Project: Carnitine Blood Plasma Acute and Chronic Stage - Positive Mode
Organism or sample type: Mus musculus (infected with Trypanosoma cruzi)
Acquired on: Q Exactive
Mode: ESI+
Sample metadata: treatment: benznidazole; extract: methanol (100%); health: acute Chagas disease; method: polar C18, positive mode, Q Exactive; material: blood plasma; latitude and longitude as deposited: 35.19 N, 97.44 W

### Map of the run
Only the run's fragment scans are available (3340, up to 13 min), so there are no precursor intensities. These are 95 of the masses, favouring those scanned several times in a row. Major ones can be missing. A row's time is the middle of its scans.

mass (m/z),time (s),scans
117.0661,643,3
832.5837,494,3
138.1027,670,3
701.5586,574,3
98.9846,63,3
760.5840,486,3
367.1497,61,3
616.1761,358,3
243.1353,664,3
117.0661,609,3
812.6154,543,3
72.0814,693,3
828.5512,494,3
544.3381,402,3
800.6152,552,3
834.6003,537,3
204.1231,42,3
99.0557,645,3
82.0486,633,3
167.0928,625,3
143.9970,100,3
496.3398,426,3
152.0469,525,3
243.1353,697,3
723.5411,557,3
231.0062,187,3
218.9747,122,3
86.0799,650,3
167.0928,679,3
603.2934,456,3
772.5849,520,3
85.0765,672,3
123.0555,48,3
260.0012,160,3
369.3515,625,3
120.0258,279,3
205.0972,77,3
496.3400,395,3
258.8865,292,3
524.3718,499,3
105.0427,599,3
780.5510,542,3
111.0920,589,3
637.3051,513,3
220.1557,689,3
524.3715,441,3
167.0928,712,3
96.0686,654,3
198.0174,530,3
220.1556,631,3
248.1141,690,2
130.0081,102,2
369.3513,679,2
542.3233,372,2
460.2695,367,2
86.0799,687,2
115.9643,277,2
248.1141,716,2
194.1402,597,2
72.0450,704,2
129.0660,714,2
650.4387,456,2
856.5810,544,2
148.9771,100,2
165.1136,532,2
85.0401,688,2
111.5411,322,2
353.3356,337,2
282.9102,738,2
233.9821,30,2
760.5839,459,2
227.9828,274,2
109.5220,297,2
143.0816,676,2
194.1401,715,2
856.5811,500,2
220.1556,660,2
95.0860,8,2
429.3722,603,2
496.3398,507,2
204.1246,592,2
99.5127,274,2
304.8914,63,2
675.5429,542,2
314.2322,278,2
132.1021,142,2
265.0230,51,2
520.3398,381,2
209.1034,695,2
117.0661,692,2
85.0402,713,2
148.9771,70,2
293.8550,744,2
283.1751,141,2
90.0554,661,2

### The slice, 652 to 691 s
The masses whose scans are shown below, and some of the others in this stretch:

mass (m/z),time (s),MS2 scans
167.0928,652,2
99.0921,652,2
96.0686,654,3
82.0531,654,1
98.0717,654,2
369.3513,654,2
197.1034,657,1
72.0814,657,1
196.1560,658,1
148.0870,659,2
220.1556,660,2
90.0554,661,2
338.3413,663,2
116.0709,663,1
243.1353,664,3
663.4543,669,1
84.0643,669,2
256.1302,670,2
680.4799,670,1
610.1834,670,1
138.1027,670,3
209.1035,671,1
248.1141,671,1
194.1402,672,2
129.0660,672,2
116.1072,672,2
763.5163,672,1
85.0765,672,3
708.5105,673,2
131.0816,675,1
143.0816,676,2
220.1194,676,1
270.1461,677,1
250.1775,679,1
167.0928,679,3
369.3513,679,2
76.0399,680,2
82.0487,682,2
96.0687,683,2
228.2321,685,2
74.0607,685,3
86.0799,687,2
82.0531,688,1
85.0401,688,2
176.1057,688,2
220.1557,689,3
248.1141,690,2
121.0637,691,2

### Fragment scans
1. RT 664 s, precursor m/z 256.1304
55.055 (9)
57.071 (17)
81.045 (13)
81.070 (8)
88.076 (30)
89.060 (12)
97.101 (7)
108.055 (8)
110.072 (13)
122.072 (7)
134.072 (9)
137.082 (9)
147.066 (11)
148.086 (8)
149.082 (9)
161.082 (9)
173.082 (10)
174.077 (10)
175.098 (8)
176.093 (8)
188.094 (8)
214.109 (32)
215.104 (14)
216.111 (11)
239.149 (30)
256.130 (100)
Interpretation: Low-mass fragments fit 147.066 C6H11O4+, 134.072 C7H8N3+, 110.072 C5H8N3+, 97.101 C7H13+, 89.060 C4H9O2+, 88.076 C4H10NO+, 81.070 C6H9+, 81.045 C4H5N2+, 57.071 C4H9+, 55.055 C4H7+. Possible markers: 110.072 (histidine immonium), 89.060 (polyethylene glycol unit).

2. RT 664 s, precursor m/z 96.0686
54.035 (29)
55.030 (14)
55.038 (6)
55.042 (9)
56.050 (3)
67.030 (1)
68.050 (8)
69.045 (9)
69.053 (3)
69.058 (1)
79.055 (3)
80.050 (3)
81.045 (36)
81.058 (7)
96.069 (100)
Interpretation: Low-mass fragments fit 81.045 C4H5N2+, 80.050 C5H6N+, 69.045 C3H5N2+, 68.050 C4H6N+, 56.050 C3H6N+, 55.030 C2H3N2+, 54.035 C3H4N+.

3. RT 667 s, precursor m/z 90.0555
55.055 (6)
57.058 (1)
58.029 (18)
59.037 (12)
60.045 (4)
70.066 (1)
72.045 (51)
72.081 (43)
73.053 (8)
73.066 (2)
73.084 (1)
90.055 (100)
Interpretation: Ion formula probably C3H8NO2+. (p = 0.80).
Structure candidates for C3H7NO2 [M+H]+, most likely first:
- Lactamide, CC(O)C(N)=O, p=0.12
- other, p=0.88
Fragment ions:
- m/z 90.055 C3H8NO2+ precursor
- m/z 72.045 C3H6NO+
- m/z 60.045 C2H6NO+
- m/z 58.029 C2H4NO+

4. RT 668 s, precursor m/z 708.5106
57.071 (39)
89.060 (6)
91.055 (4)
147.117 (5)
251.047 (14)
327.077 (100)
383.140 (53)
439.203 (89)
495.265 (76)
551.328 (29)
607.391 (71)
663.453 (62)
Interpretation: Ranked ion formulas (unconfirmed): C46H66N3O3+, score 0.09. Mass differences fit C2H7N to 663.453. Low-mass fragments fit 147.117 C11H15+, 89.060 C4H9O2+, 57.071 C4H9+.

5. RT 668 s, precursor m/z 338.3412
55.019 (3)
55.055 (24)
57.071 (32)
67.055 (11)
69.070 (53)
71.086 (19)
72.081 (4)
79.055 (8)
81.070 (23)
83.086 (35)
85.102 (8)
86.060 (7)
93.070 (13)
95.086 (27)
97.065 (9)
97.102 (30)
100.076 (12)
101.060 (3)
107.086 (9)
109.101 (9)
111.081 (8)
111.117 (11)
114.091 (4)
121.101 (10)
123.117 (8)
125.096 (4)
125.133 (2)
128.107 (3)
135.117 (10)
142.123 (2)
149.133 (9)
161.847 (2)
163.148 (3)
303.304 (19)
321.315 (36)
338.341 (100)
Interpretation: C22H44NO+; most likely C22H43NO as [M+H]+. No structure assigned. (p = 0.92).
Fragment ions:
- m/z 338.341 C22H44NO+ precursor
- m/z 163.148 C12H19+
- m/z 149.133 C11H17+
- m/z 142.123 C8H16NO+
- m/z 135.117 C10H15+
- m/z 128.107 C7H14NO+
- m/z 125.133 C9H17+
- m/z 125.096 C8H13O+
- m/z 123.117 C9H15+
- m/z 121.101 C9H13+
- m/z 114.091 C6H12NO+
- m/z 111.117 C8H15+
- m/z 111.081 C7H11O+
- m/z 109.101 C8H13+
- m/z 107.086 C8H11+
- m/z 100.076 C5H10NO+
- m/z 97.102 C7H13+
- m/z 97.065 C6H9O+
- m/z 95.086 C7H11+
- m/z 93.070 C7H9+
- m/z 86.060 C4H8NO+
- m/z 85.102 C6H13+
- m/z 83.086 C6H11+
- m/z 81.070 C6H9+
- m/z 79.055 C6H7+
- m/z 72.081 C4H10N+
- m/z 71.086 C5H11+
- m/z 69.070 C5H9+
- m/z 67.055 C5H7+
- m/z 57.071 C4H9+
- m/z 55.055 C4H7+
- m/z 55.019 C3H3O+

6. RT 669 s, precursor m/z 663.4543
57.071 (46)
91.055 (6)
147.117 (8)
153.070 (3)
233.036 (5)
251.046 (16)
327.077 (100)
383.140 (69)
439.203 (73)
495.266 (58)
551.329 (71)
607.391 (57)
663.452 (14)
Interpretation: Low-mass fragments fit 147.117 C11H15+, 91.055 C7H7+, 57.071 C4H9+.

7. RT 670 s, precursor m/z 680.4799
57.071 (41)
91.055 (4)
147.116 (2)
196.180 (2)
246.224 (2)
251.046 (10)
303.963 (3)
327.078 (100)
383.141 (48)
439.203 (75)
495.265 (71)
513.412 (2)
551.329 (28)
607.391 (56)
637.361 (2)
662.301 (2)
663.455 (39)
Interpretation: Ion formula probably C42H67NO4P+. (p = 0.85). Likely class: Organic phosphoric acids and derivatives.
Fragment ions:
- m/z 663.455 C42H64O4P+
- m/z 607.391 C38H56O4P+
- m/z 551.329 C34H48O4P+
- m/z 495.265 C30H40O4P+
- m/z 439.203 C26H32O4P+
- m/z 383.141 C22H24O4P+
- m/z 57.071 C4H9+

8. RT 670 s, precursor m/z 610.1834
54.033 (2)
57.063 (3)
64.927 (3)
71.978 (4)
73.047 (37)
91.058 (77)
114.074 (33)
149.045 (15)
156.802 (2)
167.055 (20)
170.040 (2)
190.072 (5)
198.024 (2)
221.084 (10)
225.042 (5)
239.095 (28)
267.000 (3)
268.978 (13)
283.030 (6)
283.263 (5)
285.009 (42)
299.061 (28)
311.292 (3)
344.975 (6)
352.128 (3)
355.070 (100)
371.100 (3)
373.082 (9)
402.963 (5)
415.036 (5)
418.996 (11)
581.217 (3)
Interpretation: Likely siloxane background ion. (p = 0.95)

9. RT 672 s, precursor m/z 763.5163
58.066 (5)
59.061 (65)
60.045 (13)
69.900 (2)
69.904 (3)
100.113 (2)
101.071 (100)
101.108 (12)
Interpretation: Low-mass fragments fit 101.108 C5H13N2+, 101.071 C4H9N2O+, 60.045 C2H6NO+, 59.061 C2H7N2+, 58.066 C3H8N+.

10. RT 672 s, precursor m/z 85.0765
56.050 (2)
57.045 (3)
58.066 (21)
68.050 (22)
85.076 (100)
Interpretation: C4H9N2+; most likely C4H8N2 as [M+H]+. No structure assigned. (p = 0.71).
Structure candidates for C4H8N2 [M+H]+, most likely first:
- 4-aminobutanenitrile, N#CCCCN, p=0.11
- 2-methylpropane-1,3-diimine, CC(C=N)C=N, p=0.04
- other, p=0.85
Fragment ions:
- m/z 85.076 C4H9N2+ precursor
- m/z 68.050 C4H6N+
- m/z 58.066 C3H8N+
- m/z 57.045 C2H5N2+
- m/z 56.050 C3H6N+

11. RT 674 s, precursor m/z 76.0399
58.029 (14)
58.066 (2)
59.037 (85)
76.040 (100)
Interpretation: Ion formula probably C2H6NO2+. (p = 0.67).
Structure candidates for C2H5NO2 [M+H]+, most likely first:
- N,N-dihydroxyethenamine, C=CN(O)O, p=0.11
- Glycine, NCC(=O)O, p=0.08
- Nitroethane, CC[N+](=O)[O-], p=0.06
- 2-hydroxyacetamide, NC(=O)CO, p=0.05
- Acetohydroxamic acid, CC(=O)NO, p=0.04
- other, p=0.66
Fragment ions:
- m/z 76.040 C2H6NO2+ precursor
- m/z 58.029 C2H4NO+

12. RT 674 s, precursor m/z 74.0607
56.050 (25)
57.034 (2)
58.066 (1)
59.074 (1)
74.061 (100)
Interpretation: The ion is C3H8NO+. (p = 0.92).
Structure candidates for C3H7NO [M+H]+, most likely first:
- N-Methylacetamide, CNC(C)=O, p=0.17
- Acetone oxime, CC(C)=NO, p=0.07
- 3-methylaziridin-2-ol, CC1NC1O, p=0.04
- Oxazolidine, C1COCN1, p=0.03
- other, p=0.69
Fragment ions:
- m/z 74.061 C3H8NO+ precursor
- m/z 57.034 C3H5O+
- m/z 56.050 C3H6N+

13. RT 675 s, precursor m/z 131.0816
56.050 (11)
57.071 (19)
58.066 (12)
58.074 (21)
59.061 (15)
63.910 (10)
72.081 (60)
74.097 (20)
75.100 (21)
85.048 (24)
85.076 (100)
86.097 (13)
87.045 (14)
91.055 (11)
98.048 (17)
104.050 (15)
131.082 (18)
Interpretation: C5H11N2O2+; most likely C5H10N2O2 as [M+H]+. No structure assigned. (p = 0.80).
Fragment ions:
- m/z 131.082 C5H11N2O2+ precursor
- m/z 87.045 C4H7O2+
- m/z 85.076 C4H9N2+
- m/z 72.081 C4H10N+
- m/z 59.061 C2H7N2+
- m/z 58.066 C3H8N+
- m/z 57.071 C4H9+
- m/z 56.050 C3H6N+

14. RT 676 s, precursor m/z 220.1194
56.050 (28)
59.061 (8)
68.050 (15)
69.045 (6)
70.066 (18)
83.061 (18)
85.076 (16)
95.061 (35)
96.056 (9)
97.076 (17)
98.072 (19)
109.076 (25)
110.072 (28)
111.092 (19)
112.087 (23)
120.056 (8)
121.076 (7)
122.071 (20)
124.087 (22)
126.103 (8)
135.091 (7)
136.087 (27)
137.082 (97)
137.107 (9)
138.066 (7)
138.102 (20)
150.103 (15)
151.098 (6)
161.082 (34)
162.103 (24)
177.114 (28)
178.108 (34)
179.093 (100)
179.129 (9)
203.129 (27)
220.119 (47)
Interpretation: Ion formula probably C10H14N5O+. (p = 0.64).
Fragment ions:
- m/z 220.119 C10H14N5O+ precursor
- m/z 179.093 C8H11N4O+
- m/z 162.103 C9H12N3+
- m/z 161.082 C8H9N4+
- m/z 151.098 C7H11N4+
- m/z 150.103 C8H12N3+
- m/z 138.102 C7H12N3+
- m/z 138.066 C6H8N3O+
- m/z 137.107 C8H13N2+
- m/z 137.082 C6H9N4+
- m/z 136.087 C7H10N3+
- m/z 135.091 C8H11N2+
- m/z 126.103 C6H12N3+
- m/z 124.087 C6H10N3+
- m/z 122.071 C6H8N3+
- m/z 121.076 C7H9N2+
- m/z 120.056 C6H6N3+
- m/z 112.087 C5H10N3+
- m/z 111.092 C6H11N2+
- m/z 110.072 C5H8N3+
- m/z 109.076 C6H9N2+
- m/z 98.072 C4H8N3+
- m/z 97.076 C5H9N2+
- m/z 96.056 C4H6N3+
- m/z 95.061 C5H7N2+
- m/z 85.076 C4H9N2+
- m/z 83.061 C4H7N2+
- m/z 70.066 C4H8N+
- m/z 69.045 C3H5N2+
- m/z 68.050 C4H6N+
- m/z 59.061 C2H7N2+
- m/z 56.050 C3H6N+

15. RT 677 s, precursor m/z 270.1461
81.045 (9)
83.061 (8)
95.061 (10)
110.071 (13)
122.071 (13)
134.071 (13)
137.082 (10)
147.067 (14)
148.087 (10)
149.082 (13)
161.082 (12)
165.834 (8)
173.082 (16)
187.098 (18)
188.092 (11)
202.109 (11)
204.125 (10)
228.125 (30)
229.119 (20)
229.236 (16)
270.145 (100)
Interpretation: Ion formula probably C13H16N7+. A better scan would help confirm this. (p = 0.70).
Fragment ions:
- m/z 270.145 C13H16N7+ precursor
- m/z 228.125 C12H14N5+
- m/z 204.125 C10H14N5+
- m/z 202.109 C10H12N5+
- m/z 187.098 C10H11N4+
- m/z 173.082 C9H9N4+
- m/z 161.082 C8H9N4+
- m/z 149.082 C7H9N4+
- m/z 148.087 C8H10N3+
- m/z 147.067 C7H7N4+
- m/z 137.082 C6H9N4+
- m/z 134.071 C7H8N3+
- m/z 122.071 C6H8N3+
- m/z 110.071 C5H8N3+
- m/z 95.061 C5H7N2+
- m/z 83.061 C4H7N2+
- m/z 81.045 C4H5N2+

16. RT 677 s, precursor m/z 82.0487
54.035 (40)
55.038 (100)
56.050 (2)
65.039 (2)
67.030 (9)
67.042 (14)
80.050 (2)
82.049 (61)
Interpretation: Mass differences fit HCN to 55.038.

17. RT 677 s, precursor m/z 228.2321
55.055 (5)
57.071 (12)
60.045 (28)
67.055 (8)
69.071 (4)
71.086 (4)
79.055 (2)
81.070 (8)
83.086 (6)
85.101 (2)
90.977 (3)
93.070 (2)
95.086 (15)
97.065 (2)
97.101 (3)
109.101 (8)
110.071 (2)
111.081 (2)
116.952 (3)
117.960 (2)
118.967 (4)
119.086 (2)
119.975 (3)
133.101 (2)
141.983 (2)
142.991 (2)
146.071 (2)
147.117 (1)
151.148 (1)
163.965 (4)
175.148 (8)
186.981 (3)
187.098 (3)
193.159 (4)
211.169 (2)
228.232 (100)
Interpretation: C14H30NO+; most likely C14H29NO as [M+H]+. No structure assigned. (p = 0.86).
Structure candidates for C14H29NO [M+H]+, most likely first:
- Tetradecanamide, CCCCCCCCCCCCCC(N)=O, p=0.15
- N-dodecylacetamide, CCCCCCCCCCCCNC(C)=O, p=0.07
- other, p=0.78
Fragment ions:
- m/z 228.232 C14H30NO+ precursor
- m/z 151.148 C11H19+
- m/z 111.081 C7H11O+
- m/z 109.101 C8H13+
- m/z 97.101 C7H13+
- m/z 97.065 C6H9O+
- m/z 95.086 C7H11+
- m/z 93.070 C7H9+
- m/z 85.101 C6H13+
- m/z 83.086 C6H11+
- m/z 81.070 C6H9+
- m/z 79.055 C6H7+
- m/z 71.086 C5H11+
- m/z 69.071 C5H9+
- m/z 67.055 C5H7+
- m/z 60.045 C2H6NO+
- m/z 57.071 C4H9+
- m/z 55.055 C4H7+

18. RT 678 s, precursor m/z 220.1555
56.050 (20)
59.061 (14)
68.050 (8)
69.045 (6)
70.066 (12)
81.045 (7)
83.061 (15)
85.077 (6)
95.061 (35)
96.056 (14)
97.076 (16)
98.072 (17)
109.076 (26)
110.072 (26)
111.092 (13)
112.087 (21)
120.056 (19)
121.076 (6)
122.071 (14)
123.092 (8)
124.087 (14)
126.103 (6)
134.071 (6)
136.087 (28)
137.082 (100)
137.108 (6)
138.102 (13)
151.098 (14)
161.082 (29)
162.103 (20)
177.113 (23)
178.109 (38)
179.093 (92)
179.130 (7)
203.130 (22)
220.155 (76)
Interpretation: Ion formula probably C11H18N5+. (p = 0.52).
Fragment ions:
- m/z 220.155 C11H18N5+ precursor
- m/z 203.130 C11H15N4+
- m/z 179.130 C9H15N4+
- m/z 178.109 C8H12N5+
- m/z 162.103 C9H12N3+
- m/z 161.082 C8H9N4+
- m/z 151.098 C7H11N4+
- m/z 138.102 C7H12N3+
- m/z 137.108 C8H13N2+
- m/z 137.082 C6H9N4+
- m/z 136.087 C7H10N3+
- m/z 134.071 C7H8N3+
- m/z 126.103 C6H12N3+
- m/z 124.087 C6H10N3+
- m/z 123.092 C7H11N2+
- m/z 122.071 C6H8N3+
- m/z 121.076 C7H9N2+
- m/z 120.056 C6H6N3+
- m/z 112.087 C5H10N3+
- m/z 111.092 C6H11N2+
- m/z 110.072 C5H8N3+
- m/z 109.076 C6H9N2+
- m/z 98.072 C4H8N3+
- m/z 97.076 C5H9N2+
- m/z 96.056 C4H6N3+
- m/z 95.061 C5H7N2+
- m/z 85.077 C4H9N2+
- m/z 83.061 C4H7N2+
- m/z 81.045 C4H5N2+
- m/z 70.066 C4H8N+
- m/z 69.045 C3H5N2+
- m/z 68.050 C4H6N+
- m/z 59.061 C2H7N2+
- m/z 56.050 C3H6N+

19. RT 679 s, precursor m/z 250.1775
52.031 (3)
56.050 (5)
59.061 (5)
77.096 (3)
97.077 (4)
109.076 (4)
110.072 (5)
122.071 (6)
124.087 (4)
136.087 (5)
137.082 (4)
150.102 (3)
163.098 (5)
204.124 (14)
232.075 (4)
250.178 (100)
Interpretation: Low-mass fragments fit 163.098 C8H11N4+, 137.082 C6H9N4+, 59.061 C2H7N2+, 56.050 C3H6N+.

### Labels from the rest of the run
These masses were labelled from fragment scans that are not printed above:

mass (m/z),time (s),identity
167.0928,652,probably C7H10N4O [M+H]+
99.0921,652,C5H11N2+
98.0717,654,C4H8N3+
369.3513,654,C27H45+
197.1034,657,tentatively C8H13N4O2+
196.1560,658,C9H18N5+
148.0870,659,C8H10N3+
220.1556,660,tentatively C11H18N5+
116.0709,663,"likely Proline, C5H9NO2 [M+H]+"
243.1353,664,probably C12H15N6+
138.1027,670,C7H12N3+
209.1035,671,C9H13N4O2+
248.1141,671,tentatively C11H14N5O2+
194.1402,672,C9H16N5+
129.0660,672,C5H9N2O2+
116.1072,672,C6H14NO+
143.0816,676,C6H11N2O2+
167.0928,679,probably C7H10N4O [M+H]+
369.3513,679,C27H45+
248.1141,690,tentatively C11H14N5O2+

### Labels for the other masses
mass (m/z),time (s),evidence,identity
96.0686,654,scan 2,unlabelled
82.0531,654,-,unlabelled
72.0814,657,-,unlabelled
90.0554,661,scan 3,tentatively C3H8NO2+
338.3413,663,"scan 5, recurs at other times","probably C22H43NO [M+H]+ (perhaps background, or a peak's tail)"
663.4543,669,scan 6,unlabelled
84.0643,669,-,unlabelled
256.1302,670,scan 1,unlabelled
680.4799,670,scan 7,tentatively C42H67NO4P+
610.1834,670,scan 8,probably a siloxane background ion
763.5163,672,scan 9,unlabelled
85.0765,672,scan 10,probably C4H8N2 [M+H]+
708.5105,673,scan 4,unlabelled
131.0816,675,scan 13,probably C5H10N2O2 [M+H]+
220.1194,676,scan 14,tentatively C10H14N5O+
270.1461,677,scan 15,tentatively C13H16N7+
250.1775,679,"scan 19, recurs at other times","unlabelled (perhaps background, or a peak's tail)"
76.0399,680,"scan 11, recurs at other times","tentatively C2H6NO2+ (perhaps background, or a peak's tail)"
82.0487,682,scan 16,unlabelled
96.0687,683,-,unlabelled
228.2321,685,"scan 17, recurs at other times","probably C14H29NO [M+H]+ (perhaps background, or a peak's tail)"
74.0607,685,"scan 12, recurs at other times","C3H8NO+ (perhaps background, or a peak's tail)"
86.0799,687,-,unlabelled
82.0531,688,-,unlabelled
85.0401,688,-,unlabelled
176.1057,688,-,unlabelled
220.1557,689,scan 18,tentatively C11H18N5+
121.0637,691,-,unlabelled